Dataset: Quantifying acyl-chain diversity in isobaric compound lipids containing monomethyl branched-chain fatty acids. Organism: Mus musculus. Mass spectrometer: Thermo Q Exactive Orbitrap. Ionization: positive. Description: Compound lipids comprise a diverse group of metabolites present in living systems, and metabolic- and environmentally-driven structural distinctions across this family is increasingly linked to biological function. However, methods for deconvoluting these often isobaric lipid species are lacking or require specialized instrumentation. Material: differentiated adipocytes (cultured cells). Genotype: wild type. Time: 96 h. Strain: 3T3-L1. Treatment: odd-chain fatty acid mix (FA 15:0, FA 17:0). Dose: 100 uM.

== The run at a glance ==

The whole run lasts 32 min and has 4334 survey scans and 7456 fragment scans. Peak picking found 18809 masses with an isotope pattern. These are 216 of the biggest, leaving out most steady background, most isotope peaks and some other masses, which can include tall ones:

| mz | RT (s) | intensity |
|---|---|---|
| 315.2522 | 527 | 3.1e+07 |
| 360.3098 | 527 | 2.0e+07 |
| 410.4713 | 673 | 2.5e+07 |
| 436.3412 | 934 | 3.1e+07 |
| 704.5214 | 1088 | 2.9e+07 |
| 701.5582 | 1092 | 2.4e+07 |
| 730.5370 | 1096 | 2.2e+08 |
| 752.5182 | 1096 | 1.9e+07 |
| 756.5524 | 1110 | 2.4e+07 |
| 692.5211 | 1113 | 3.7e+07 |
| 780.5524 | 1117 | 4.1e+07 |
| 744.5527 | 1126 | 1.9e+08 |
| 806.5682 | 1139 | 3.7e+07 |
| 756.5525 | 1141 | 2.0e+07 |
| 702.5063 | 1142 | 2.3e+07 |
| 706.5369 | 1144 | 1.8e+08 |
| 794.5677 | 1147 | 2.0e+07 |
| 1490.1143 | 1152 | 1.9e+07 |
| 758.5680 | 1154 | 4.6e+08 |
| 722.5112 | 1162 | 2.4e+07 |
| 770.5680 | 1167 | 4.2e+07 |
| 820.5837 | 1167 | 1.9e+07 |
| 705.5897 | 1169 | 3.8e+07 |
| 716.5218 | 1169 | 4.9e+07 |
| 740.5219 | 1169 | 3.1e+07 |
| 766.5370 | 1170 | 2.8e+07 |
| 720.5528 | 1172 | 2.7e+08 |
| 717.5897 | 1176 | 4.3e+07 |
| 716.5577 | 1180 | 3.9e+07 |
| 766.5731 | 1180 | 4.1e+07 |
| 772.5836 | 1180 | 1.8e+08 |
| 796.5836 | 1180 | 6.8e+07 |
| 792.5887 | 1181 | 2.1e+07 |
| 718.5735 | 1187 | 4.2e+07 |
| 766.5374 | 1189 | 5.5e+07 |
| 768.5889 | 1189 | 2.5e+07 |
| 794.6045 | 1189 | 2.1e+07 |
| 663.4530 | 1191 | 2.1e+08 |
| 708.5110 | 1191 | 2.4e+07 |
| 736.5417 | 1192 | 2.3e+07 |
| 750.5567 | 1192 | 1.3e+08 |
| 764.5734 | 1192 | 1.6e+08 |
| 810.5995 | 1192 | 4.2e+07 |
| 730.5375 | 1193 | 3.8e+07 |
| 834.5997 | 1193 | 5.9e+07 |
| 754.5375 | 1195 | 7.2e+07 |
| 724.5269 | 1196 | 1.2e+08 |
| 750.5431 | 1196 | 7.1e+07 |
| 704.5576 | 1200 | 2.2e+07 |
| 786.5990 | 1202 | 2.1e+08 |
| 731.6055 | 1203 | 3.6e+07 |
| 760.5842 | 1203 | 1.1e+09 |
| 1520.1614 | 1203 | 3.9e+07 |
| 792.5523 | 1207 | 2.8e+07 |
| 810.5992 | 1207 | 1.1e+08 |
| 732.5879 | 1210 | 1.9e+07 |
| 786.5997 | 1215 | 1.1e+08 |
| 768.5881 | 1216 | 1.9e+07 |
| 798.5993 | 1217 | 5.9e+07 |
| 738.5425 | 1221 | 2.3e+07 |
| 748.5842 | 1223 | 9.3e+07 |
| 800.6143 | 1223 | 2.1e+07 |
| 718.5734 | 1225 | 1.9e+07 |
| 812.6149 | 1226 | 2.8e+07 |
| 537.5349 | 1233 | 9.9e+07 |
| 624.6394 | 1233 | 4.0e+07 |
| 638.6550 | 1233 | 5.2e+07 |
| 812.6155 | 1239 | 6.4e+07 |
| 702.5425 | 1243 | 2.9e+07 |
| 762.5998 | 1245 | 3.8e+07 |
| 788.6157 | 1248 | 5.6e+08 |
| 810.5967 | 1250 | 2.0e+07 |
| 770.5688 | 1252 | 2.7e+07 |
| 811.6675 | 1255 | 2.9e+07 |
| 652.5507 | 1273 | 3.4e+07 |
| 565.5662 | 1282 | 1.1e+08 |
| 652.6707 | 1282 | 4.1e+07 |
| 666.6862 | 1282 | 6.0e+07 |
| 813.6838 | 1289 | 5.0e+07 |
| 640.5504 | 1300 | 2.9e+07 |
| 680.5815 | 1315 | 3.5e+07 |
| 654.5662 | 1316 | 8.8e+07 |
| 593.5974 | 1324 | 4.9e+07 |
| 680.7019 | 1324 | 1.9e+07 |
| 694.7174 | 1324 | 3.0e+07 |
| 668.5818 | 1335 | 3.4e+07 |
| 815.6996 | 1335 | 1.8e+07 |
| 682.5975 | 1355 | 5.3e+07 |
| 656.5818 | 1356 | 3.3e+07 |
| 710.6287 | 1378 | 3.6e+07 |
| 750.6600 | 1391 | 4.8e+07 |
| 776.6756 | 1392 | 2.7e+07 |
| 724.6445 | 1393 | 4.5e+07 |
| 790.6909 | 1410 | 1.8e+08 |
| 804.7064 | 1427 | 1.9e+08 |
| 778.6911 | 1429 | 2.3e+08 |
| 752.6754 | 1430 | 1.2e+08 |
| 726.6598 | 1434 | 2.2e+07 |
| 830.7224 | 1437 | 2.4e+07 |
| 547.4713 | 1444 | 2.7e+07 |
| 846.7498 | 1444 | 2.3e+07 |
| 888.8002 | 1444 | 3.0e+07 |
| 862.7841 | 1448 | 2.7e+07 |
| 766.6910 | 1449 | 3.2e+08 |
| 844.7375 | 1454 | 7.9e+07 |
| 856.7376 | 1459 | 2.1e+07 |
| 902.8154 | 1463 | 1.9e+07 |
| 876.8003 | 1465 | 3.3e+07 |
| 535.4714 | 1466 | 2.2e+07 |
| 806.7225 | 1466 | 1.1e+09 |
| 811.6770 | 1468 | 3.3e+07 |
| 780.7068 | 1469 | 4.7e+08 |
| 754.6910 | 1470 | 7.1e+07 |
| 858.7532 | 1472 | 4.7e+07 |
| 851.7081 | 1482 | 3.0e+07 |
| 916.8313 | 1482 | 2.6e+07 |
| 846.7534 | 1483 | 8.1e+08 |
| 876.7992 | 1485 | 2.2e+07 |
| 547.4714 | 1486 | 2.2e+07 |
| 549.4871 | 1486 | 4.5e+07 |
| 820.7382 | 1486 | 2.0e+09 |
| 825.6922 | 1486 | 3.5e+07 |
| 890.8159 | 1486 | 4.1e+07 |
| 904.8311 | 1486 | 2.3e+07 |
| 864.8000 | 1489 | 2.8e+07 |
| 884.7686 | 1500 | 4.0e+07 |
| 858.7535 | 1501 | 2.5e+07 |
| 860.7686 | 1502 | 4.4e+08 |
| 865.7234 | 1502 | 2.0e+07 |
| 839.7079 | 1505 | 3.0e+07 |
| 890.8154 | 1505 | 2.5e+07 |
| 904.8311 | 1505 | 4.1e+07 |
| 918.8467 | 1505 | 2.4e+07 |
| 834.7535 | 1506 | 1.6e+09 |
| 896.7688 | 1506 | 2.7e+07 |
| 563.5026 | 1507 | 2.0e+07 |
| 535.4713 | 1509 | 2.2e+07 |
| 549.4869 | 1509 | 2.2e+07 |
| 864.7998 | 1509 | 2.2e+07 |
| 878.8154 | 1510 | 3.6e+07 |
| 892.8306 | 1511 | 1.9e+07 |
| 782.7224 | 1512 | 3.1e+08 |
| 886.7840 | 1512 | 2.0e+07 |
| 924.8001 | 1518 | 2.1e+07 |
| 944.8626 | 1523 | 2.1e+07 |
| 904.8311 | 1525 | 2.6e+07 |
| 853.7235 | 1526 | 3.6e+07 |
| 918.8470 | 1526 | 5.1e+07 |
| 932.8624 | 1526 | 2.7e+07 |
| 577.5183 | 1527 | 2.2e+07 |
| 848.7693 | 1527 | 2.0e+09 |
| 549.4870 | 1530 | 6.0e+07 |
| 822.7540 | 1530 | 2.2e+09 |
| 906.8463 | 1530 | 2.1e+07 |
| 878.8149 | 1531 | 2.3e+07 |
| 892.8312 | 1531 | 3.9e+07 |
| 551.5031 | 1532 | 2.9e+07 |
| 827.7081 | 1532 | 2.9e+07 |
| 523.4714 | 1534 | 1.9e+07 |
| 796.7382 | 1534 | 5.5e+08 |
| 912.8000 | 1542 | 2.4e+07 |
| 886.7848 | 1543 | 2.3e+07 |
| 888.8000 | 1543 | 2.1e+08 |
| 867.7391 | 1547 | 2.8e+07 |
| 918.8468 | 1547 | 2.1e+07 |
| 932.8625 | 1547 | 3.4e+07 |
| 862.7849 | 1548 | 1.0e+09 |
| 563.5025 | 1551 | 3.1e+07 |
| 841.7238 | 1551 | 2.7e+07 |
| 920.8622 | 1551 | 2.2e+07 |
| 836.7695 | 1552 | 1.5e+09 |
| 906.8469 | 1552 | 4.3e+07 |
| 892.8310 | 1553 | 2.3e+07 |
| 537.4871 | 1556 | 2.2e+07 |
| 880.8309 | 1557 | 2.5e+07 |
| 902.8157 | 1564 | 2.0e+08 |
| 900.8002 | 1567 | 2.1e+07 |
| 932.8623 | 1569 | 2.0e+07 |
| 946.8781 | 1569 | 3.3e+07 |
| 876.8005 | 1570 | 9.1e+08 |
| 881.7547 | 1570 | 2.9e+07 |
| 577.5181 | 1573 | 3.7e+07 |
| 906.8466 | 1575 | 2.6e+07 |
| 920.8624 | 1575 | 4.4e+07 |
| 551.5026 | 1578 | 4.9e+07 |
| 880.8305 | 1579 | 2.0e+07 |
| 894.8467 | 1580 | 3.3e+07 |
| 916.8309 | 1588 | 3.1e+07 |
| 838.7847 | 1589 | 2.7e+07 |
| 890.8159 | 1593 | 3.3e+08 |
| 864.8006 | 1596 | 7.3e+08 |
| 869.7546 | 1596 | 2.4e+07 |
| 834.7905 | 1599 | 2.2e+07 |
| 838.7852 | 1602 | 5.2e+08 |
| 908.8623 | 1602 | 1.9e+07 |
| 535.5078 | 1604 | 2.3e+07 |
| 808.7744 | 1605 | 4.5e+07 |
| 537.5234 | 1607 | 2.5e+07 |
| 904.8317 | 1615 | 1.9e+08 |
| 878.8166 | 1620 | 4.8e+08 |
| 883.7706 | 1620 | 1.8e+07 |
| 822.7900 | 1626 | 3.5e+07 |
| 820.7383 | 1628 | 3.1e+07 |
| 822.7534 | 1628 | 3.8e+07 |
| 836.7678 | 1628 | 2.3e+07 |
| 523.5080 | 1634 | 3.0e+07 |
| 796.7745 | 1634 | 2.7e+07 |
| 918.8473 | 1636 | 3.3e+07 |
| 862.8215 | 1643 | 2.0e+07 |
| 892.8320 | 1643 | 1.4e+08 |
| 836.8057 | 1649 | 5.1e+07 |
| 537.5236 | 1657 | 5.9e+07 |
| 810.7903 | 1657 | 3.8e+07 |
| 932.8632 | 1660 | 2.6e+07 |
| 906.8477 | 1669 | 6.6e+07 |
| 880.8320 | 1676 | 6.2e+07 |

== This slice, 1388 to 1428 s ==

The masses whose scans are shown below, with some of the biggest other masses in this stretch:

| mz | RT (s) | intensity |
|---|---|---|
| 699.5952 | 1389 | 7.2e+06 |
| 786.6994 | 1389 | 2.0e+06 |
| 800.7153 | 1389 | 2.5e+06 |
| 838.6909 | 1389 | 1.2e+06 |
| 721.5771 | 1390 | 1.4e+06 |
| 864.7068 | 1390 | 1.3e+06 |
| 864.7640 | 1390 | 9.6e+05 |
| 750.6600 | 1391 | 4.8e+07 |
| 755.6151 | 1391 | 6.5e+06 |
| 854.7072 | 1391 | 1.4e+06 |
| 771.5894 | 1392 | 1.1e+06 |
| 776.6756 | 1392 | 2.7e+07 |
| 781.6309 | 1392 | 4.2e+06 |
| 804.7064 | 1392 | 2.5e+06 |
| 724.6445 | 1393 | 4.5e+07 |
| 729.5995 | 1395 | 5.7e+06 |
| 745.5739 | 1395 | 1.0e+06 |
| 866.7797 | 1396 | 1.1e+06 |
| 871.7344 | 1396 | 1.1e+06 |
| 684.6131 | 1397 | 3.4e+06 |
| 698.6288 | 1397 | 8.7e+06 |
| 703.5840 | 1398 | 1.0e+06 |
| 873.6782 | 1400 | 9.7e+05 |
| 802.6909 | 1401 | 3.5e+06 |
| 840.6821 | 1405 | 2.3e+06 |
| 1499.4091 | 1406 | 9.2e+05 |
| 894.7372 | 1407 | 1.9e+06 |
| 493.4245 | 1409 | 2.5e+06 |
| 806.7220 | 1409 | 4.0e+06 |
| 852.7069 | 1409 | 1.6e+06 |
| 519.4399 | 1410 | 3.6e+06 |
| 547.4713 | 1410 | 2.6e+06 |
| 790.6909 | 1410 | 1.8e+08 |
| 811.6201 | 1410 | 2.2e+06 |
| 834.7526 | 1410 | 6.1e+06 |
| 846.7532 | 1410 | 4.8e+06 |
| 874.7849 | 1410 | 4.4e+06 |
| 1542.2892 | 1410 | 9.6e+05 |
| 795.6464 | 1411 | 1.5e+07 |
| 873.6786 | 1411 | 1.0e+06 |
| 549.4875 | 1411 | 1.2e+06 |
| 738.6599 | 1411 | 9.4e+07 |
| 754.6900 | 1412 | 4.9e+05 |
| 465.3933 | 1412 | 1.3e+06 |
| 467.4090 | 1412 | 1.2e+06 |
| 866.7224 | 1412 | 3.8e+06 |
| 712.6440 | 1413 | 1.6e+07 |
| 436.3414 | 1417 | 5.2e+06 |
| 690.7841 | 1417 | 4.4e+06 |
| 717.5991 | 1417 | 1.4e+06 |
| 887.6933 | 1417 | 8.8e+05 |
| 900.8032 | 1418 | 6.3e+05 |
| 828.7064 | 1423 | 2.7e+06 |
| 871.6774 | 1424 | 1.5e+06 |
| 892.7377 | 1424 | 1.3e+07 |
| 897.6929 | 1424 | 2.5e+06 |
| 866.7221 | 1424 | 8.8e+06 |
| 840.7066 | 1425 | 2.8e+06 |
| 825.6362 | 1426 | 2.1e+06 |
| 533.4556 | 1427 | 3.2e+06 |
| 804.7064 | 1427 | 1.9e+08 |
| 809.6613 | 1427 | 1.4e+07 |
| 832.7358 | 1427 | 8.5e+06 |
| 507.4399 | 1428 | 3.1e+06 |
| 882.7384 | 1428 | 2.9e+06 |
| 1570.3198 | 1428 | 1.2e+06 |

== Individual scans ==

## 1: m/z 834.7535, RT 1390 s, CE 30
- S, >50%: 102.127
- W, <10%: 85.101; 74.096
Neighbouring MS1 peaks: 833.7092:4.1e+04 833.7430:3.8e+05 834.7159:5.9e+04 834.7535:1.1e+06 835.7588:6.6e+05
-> Ion formula probably C52H100NO6+.
Annotated peaks: 85.101 C6H13+

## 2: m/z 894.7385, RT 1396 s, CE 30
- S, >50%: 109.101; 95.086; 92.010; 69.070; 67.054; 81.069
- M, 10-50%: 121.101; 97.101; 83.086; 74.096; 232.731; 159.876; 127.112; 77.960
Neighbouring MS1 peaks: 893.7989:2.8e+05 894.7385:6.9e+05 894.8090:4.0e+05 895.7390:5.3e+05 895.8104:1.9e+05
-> Low-mass fragments fit 127.112 C8H15O+, 121.101 C9H13+, 109.101 C8H13+, 97.101 C7H13+, 95.086 C7H11+, 83.086 C6H11+, 81.069 C6H9+, 74.096 C4H12N+, 69.070 C5H9+, 67.054 C5H7+.

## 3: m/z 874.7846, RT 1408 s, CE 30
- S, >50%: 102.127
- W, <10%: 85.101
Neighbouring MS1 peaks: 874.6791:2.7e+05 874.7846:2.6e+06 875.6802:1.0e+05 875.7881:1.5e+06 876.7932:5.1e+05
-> The ion is C55H104NO6+. Class: Glycerolipids.
Annotated peaks: 85.101 C6H13+

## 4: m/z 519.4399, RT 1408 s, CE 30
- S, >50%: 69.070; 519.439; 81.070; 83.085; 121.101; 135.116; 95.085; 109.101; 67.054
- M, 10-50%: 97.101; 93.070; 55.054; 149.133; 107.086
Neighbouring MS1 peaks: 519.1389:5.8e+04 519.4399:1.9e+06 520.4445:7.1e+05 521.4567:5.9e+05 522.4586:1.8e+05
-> The ion is C33H59O4+.
Annotated peaks: 55.054 C4H7+ | 67.054 C5H7+ | 69.070 C5H9+ | 81.070 C6H9+ | 83.085 C6H11+ | 93.070 C7H9+ | 95.085 C7H11+ | 97.101 C7H13+ | 107.086 C8H11+ | 109.101 C8H13+ | 121.101 C9H13+ | 135.116 C10H15+ | 519.439 C33H59O4+ precursor

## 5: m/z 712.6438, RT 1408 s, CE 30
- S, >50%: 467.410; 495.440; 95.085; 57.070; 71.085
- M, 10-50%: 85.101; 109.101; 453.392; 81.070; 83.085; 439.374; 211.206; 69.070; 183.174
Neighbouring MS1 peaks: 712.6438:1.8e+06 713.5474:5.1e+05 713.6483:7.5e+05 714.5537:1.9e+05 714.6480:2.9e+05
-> Level 3: TG 40:0 | C43H82O6 | [M+NH4]+.
Annotated peaks: 57.070 C4H9+ | 69.070 C5H9+ | 71.085 C5H11+ | 81.070 C6H9+ | 83.085 C6H11+ | 85.101 C6H13+ | 95.085 C7H11+ | 109.101 C8H13+ | 183.174 C12H23O+ | 211.206 C14H27O+ | 453.392 C28H53O4+ | 467.410 C29H55O4+ | 495.440 C31H59O4+

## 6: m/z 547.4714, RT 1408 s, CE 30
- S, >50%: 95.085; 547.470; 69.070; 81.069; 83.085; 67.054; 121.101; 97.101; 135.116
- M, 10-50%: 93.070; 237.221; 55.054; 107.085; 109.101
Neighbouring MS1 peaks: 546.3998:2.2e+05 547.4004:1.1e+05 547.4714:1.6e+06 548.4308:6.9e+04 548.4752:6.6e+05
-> The ion is C35H63O4+.
Annotated peaks: 55.054 C4H7+ | 67.054 C5H7+ | 69.070 C5H9+ | 81.069 C6H9+ | 83.085 C6H11+ | 93.070 C7H9+ | 95.085 C7H11+ | 97.101 C7H13+ | 107.085 C8H11+ | 109.101 C8H13+ | 121.101 C9H13+ | 135.116 C10H15+ | 237.221 C16H29O+ | 547.470 C35H63O4+ precursor

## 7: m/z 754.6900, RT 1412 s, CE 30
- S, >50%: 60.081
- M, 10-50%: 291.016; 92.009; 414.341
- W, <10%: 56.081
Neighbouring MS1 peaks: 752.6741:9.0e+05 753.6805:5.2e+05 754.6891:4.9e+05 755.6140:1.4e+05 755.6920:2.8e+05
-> Ion formula probably C46H92NO6+.

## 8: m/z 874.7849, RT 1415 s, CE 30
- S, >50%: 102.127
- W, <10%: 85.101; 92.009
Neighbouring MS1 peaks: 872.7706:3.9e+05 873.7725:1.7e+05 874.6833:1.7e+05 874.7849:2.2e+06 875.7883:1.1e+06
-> The ion is C55H104NO6+.
Annotated peaks: 85.101 C6H13+

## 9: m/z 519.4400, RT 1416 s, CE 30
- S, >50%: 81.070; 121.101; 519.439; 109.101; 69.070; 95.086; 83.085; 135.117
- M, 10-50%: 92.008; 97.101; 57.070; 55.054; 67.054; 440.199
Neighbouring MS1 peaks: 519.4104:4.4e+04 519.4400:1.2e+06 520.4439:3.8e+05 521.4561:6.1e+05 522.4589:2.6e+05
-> The ion is C33H59O4+. Possibly formed in the source.
Annotated peaks: 55.054 C4H7+ | 57.070 C4H9+ | 67.054 C5H7+ | 69.070 C5H9+ | 81.070 C6H9+ | 83.085 C6H11+ | 95.086 C7H11+ | 97.101 C7H13+ | 109.101 C8H13+ | 121.101 C9H13+ | 135.117 C10H15+ | 519.439 C33H59O4+ precursor

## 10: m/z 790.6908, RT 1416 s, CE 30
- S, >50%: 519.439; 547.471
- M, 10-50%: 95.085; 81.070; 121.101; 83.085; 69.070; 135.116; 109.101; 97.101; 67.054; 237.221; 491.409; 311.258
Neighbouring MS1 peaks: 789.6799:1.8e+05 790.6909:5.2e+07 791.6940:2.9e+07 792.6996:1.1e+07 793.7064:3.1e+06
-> Lipid: TG 46:3 (C49H88O6, [M+NH4]+).
Annotated peaks: 67.054 C5H7+ | 69.070 C5H9+ | 81.070 C6H9+ | 83.085 C6H11+ | 95.085 C7H11+ | 97.101 C7H13+ | 109.101 C8H13+ | 121.101 C9H13+ | 135.116 C10H15+ | 237.221 C16H29O+ | 311.258 C19H35O3+ | 491.409 C31H55O4+ | 519.439 C33H59O4+ | 547.471 C35H63O4+

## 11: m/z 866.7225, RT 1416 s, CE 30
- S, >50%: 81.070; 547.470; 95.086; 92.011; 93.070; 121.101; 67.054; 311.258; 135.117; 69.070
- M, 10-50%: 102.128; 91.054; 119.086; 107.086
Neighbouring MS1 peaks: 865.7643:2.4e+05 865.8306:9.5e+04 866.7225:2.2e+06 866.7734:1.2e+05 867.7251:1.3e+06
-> The ion is C55H96NO6+. Class: Glycerolipids.
Annotated peaks: 67.054 C5H7+ | 69.070 C5H9+ | 81.070 C6H9+ | 91.054 C7H7+ | 93.070 C7H9+ | 95.086 C7H11+ | 107.086 C8H11+ | 119.086 C9H11+ | 121.101 C9H13+ | 135.117 C10H15+ | 311.258 C19H35O3+ | 547.470 C35H63O4+

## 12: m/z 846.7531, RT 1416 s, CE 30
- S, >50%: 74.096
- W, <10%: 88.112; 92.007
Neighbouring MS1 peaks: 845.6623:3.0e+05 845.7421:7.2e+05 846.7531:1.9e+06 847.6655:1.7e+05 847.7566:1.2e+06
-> Ion formula probably C53H100NO6+.

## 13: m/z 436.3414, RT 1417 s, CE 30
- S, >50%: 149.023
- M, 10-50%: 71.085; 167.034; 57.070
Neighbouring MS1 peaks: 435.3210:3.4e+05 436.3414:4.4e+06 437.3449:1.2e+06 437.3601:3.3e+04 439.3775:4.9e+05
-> Ion C26H46NO4+, likely [M+NH4]+ of C26H42O4; structure open.
Annotated peaks: 57.070 C4H9+ | 71.085 C5H11+ | 149.023 C8H5O3+ | 167.034 C8H7O4+
Chance of each structure for C26H42O4 [M+NH4]+: Dinonyl phthalate, CCCCCCCCCOC(=O)c1ccccc1C(=O)OCCCCCCCCC (11%) | Octyl decyl phthalate, CCCCCCCCCCOC(=O)c1ccccc1C(=O)OCCCCCCCC (5%) | 1-O-heptyl 2-O-undecyl benzene-1,2-dicarboxylate, CCCCCCCCCCCOC(=O)c1ccccc1C(=O)OCCCCCCC (4%) | bis(2-ethylheptyl) benzene-1,2-dicarboxylate, CCCCCC(CC)COC(=O)c1ccccc1C(=O)OCC(CC)CCCCC (3%) | other (77%)

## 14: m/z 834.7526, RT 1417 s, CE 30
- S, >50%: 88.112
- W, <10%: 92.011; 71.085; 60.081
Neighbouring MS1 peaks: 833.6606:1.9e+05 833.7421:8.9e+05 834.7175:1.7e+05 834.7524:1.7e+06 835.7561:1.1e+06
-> Ion formula probably C52H100NO6+.
Annotated peaks: 71.085 C5H11+

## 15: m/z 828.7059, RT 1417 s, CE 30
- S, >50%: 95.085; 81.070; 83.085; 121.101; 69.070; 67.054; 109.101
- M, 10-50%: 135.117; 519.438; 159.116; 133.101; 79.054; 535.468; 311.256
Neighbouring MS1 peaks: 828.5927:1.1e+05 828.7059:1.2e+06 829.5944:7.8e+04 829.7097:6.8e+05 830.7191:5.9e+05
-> Ion formula probably C52H94NO6+.
Annotated peaks: 67.054 C5H7+ | 69.070 C5H9+ | 79.054 C6H7+ | 81.070 C6H9+ | 83.085 C6H11+ | 95.085 C7H11+ | 109.101 C8H13+ | 121.101 C9H13+ | 133.101 C10H13+ | 135.117 C10H15+ | 159.116 C12H15+ | 311.256 C19H35O3+ | 519.438 C33H59O4+

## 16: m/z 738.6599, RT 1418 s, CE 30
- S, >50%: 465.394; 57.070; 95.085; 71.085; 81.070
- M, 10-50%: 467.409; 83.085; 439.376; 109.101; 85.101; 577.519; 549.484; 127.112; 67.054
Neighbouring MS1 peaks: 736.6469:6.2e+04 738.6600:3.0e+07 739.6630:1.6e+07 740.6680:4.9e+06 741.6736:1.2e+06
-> triacylglycerol; TG 42:1; C45H84O6; [M+NH4]+.
Annotated peaks: 57.070 C4H9+ | 67.054 C5H7+ | 71.085 C5H11+ | 81.070 C6H9+ | 83.085 C6H11+ | 85.101 C6H13+ | 95.085 C7H11+ | 109.101 C8H13+ | 127.112 C8H15O+ | 439.376 C27H51O4+ | 465.394 C29H53O4+ | 467.409 C29H55O4+ | 577.519 C37H69O4+

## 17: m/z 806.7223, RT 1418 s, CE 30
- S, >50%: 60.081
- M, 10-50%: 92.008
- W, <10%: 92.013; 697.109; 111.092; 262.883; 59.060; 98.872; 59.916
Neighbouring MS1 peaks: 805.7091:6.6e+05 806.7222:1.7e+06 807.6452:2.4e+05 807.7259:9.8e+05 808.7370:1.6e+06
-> Ion formula probably C50H96NO6+. A better scan would help confirm this.

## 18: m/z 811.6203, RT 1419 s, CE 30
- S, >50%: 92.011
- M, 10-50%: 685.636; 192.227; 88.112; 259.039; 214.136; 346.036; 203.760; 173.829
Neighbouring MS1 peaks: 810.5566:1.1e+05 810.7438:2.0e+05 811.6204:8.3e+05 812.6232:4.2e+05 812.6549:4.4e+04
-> Elutes with scan 10, and together they fit one molecule, C49H88O6, as [M+NH4]+ there and [M+K]+ here. The ion is then C49H88KO6+.

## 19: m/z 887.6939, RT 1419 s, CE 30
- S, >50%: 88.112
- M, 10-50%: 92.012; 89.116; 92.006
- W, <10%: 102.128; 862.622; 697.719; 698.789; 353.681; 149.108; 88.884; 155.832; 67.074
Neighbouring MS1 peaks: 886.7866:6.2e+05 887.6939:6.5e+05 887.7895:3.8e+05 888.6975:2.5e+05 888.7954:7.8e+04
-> Low-mass fragments fit 102.128 C6H16N+, 88.112 C5H14N+.

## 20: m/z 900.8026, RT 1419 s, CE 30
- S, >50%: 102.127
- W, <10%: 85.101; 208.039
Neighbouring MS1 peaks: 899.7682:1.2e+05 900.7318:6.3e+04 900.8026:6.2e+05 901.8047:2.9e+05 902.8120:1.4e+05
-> Low-mass fragments fit 102.127 C6H16N+, 85.101 C6H13+.

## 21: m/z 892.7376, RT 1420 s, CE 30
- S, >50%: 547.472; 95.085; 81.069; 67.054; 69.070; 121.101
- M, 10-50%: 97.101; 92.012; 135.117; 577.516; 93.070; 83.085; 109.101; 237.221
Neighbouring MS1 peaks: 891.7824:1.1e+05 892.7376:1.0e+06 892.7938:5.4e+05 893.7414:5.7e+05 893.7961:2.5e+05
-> The ion is C57H98NO6+.
Annotated peaks: 67.054 C5H7+ | 69.070 C5H9+ | 81.069 C6H9+ | 83.085 C6H11+ | 93.070 C7H9+ | 95.085 C7H11+ | 97.101 C7H13+ | 109.101 C8H13+ | 121.101 C9H13+ | 135.117 C10H15+ | 237.221 C16H29O+ | 547.472 C35H63O4+ | 577.516 C37H69O4+

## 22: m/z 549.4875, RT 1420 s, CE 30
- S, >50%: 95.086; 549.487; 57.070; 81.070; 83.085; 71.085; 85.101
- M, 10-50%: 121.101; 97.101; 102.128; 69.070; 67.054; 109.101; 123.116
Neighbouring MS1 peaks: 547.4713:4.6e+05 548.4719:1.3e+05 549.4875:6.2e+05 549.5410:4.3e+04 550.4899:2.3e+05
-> Ion C35H65O4+, likely [M+H-H2O]+ of C35H66O5; structure open.
Annotated peaks: 57.070 C4H9+ | 67.054 C5H7+ | 69.070 C5H9+ | 71.085 C5H11+ | 81.070 C6H9+ | 83.085 C6H11+ | 85.101 C6H13+ | 95.086 C7H11+ | 97.101 C7H13+ | 109.101 C8H13+ | 121.101 C9H13+ | 123.116 C9H15+ | 549.487 C35H65O4+ precursor

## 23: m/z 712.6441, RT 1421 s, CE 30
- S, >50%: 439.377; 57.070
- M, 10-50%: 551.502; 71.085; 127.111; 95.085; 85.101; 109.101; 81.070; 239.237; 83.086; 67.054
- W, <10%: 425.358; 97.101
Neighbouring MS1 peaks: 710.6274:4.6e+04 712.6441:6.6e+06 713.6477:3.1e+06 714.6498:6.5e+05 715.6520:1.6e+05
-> triacylglycerol; TG 40:0; C43H82O6; [M+NH4]+.
Annotated peaks: 57.070 C4H9+ | 67.054 C5H7+ | 71.085 C5H11+ | 81.070 C6H9+ | 83.086 C6H11+ | 85.101 C6H13+ | 95.085 C7H11+ | 97.101 C7H13+ | 109.101 C8H13+ | 127.111 C8H15O+ | 239.237 C16H31O+ | 439.377 C27H51O4+ | 551.502 C35H67O4+

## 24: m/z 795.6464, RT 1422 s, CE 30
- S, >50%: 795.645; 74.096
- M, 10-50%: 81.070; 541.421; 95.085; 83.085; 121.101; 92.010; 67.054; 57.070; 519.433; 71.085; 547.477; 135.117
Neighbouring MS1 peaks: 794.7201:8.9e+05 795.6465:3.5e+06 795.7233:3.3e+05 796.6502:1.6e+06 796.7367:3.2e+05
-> Elutes with scan 10, and together they fit one molecule, C49H88O6, as [M+NH4]+ there and [M+Na]+ here. That would make the ion C49H88NaO6+.
Annotated peaks: 57.070 C4H9+ | 67.054 C5H7+ | 71.085 C5H11+ | 81.070 C6H9+ | 83.085 C6H11+ | 95.085 C7H11+ | 121.101 C9H13+ | 135.117 C10H15+ | 541.421 C33H58NaO4+ | 795.645 C49H88NaO6+ precursor

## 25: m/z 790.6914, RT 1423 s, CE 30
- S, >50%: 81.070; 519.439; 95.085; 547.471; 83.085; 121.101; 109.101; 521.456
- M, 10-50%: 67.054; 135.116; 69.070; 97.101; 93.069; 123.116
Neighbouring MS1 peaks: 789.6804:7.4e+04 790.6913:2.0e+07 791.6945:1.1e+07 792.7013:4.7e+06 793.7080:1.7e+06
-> Level 3: TG 46:3 | C49H88O6 | [M+NH4]+. Sum composition; the individual chains are not resolved.
Annotated peaks: 67.054 C5H7+ | 69.070 C5H9+ | 81.070 C6H9+ | 83.085 C6H11+ | 93.069 C7H9+ | 95.085 C7H11+ | 97.101 C7H13+ | 109.101 C8H13+ | 121.101 C9H13+ | 123.116 C9H15+ | 135.116 C10H15+ | 519.439 C33H59O4+ | 521.456 C33H61O4+ | 547.471 C35H63O4+

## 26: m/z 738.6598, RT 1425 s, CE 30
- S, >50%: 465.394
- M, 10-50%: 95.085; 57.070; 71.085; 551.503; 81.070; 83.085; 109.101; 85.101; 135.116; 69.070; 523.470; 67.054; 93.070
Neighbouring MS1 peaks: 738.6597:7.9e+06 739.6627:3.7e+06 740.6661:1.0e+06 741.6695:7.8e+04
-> triacylglycerol; TG 42:1; C45H84O6; [M+NH4]+. Only the total of carbons and double bonds is known.
Annotated peaks: 57.070 C4H9+ | 67.054 C5H7+ | 69.070 C5H9+ | 71.085 C5H11+ | 81.070 C6H9+ | 83.085 C6H11+ | 85.101 C6H13+ | 93.070 C7H9+ | 95.085 C7H11+ | 109.101 C8H13+ | 135.116 C10H15+ | 465.394 C29H53O4+ | 523.470 C33H63O4+ | 551.503 C35H67O4+

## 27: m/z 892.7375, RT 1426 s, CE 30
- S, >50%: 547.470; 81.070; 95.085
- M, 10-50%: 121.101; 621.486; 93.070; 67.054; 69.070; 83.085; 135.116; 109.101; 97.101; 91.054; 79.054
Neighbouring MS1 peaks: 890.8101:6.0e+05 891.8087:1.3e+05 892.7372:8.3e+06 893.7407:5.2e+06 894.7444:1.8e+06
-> Lipid: TG 54:8 (C57H94O6, [M+NH4]+).
Annotated peaks: 67.054 C5H7+ | 69.070 C5H9+ | 79.054 C6H7+ | 81.070 C6H9+ | 83.085 C6H11+ | 91.054 C7H7+ | 93.070 C7H9+ | 95.085 C7H11+ | 97.101 C7H13+ | 109.101 C8H13+ | 121.101 C9H13+ | 135.116 C10H15+ | 547.470 C35H63O4+ | 621.486 C41H65O4+

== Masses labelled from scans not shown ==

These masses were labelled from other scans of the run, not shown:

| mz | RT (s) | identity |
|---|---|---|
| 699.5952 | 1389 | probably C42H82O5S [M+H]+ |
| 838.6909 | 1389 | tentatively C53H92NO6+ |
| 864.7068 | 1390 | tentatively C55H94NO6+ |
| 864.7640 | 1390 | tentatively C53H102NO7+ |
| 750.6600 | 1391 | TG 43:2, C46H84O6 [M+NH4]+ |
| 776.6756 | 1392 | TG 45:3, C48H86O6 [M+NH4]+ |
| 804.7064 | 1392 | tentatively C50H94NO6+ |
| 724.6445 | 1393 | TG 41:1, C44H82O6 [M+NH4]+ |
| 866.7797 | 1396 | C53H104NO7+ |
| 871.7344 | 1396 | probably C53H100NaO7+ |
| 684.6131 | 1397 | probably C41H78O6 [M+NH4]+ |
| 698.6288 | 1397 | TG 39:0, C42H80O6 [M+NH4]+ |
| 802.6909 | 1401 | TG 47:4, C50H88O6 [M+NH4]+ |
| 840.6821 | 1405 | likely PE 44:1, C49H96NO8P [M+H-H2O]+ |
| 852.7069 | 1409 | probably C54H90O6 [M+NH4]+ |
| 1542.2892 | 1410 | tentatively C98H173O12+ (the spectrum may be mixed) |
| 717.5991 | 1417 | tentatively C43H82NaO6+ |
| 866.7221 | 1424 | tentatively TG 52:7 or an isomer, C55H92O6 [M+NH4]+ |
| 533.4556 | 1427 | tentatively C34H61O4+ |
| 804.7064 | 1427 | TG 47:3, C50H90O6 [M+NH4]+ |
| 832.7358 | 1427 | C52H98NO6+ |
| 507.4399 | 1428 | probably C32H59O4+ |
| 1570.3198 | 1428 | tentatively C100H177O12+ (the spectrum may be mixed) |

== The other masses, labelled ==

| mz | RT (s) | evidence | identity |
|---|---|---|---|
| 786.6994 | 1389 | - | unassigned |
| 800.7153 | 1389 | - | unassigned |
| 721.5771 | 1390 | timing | probably [M+Na]+ of the molecule that gives 699.5952 (C42H82O5S) |
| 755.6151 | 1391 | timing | probably [M+Na]+ of the molecule that gives 750.6600 (TG 43:2) |
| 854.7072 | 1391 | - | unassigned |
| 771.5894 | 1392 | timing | probably [M+K]+ of the molecule that gives 750.6600 (TG 43:2) |
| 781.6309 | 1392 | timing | probably [M+Na]+ of the molecule that gives 776.6756 (TG 45:3) |
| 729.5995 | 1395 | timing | probably [M+Na]+ of the molecule that gives 724.6445 (TG 41:1) |
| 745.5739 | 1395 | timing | probably [M+K]+ of the molecule that gives 724.6445 (TG 41:1) |
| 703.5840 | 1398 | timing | probably [M+Na]+ of the molecule that gives 698.6288 (TG 39:0) |
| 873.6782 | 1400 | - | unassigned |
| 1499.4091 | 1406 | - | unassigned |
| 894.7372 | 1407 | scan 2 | unassigned |
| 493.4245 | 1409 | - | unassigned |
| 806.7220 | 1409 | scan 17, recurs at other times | tentatively C50H96NO6+ (perhaps background, or a peak's tail) |
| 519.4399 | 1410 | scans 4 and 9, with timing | C33H59O4+, probably an in-source fragment of the molecule that gives 790.6909 (TG 46:3) |
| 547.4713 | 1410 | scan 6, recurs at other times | C35H63O4+ (perhaps background, or a peak's tail) |
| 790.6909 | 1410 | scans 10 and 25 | TG 46:3, C49H88O6 [M+NH4]+ |
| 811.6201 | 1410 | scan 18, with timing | probably [M+K]+ of the molecule that gives 790.6909 (TG 46:3) |
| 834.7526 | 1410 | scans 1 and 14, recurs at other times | tentatively C52H100NO6+ (perhaps background, or a peak's tail) |
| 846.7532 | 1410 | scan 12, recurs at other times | tentatively C53H100NO6+ (perhaps background, or a peak's tail) |
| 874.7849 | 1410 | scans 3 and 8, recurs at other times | C55H104NO6+ (perhaps background, or a peak's tail) |
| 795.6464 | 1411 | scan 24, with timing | probably [M+Na]+ of the molecule that gives 790.6909 (TG 46:3) |
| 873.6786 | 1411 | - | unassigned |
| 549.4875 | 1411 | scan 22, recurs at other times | probably C35H66O5 [M+H-H2O]+ (perhaps background, or a peak's tail) |
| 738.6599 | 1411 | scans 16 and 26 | TG 42:1, C45H84O6 [M+NH4]+ |
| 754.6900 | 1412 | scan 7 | tentatively C46H92NO6+ |
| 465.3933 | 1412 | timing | probably an in-source fragment of the molecule that gives 738.6599 (TG 42:1) |
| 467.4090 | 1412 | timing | probably an in-source fragment of the molecule that gives 738.6599 (TG 42:1) |
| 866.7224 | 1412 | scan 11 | C55H96NO6+ |
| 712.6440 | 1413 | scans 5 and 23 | TG 40:0, C43H82O6 [M+NH4]+ |
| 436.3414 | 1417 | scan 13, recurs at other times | probably C26H42O4 [M+NH4]+ (perhaps background, or a peak's tail) |
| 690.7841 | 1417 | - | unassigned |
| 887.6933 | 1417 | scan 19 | unassigned |
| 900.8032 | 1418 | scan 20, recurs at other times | unassigned (perhaps background, or a peak's tail) |
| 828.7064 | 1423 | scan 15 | tentatively C52H94NO6+ |
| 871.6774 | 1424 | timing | probably [M+Na]+ of the molecule that gives 866.7221 (tentatively TG 52:7 or an isomer) |
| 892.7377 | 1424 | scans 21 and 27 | TG 54:8, C57H94O6 [M+NH4]+ |
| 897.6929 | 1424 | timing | probably [M+Na]+ of the molecule that gives 892.7377 (TG 54:8) |
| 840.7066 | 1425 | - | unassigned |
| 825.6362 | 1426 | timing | probably [M+K]+ of the molecule that gives 804.7064 (TG 47:3) |
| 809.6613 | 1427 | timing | probably [M+Na]+ of the molecule that gives 804.7064 (TG 47:3) |
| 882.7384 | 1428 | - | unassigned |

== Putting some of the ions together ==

- At 1389 s, 2 masses probably come from one molecule, C42H82O5S: 699.5952 [M+H]+ and 721.5771 [M+Na]+.
- At 1391 s, 3 masses probably come from one molecule, TG 43:2 (C46H84O6): 750.6600 [M+NH4]+, 755.6151 [M+Na]+ and 771.5894 [M+K]+.
- At 1392 s, 2 masses probably come from one molecule, TG 45:3 (C48H86O6): 776.6756 [M+NH4]+ and 781.6309 [M+Na]+.
- At 1393 s, 3 masses probably come from one molecule, TG 41:1 (C44H82O6): 724.6445 [M+NH4]+, 729.5995 [M+Na]+ and 745.5739 [M+K]+.
- At 1397 s, 2 masses probably come from one molecule, TG 39:0 (C42H80O6): 698.6288 [M+NH4]+ and 703.5840 [M+Na]+.
- At 1410 s, 4 masses probably come from one molecule, TG 46:3 (C49H88O6): 790.6909 [M+NH4]+, 795.6464 [M+Na]+, 811.6201 [M+K]+ and 519.4399 fragment.
- At 1411 s, 3 masses probably come from one molecule, TG 42:1 (C45H84O6): 738.6599 [M+NH4]+, 465.3933 fragment and 467.4090 fragment.
- At 1424 s, 2 masses probably come from one molecule, TG 54:8 (C57H94O6): 892.7377 [M+NH4]+ and 897.6929 [M+Na]+.
- At 1424 s, 2 masses probably come from one molecule, tentatively TG 52:7 or an isomer (C55H92O6): 866.7221 [M+NH4]+ and 871.6774 [M+Na]+.
- At 1427 s, 3 masses probably come from one molecule, TG 47:3 (C50H90O6): 804.7064 [M+NH4]+, 809.6613 [M+Na]+ and 825.6362 [M+K]+.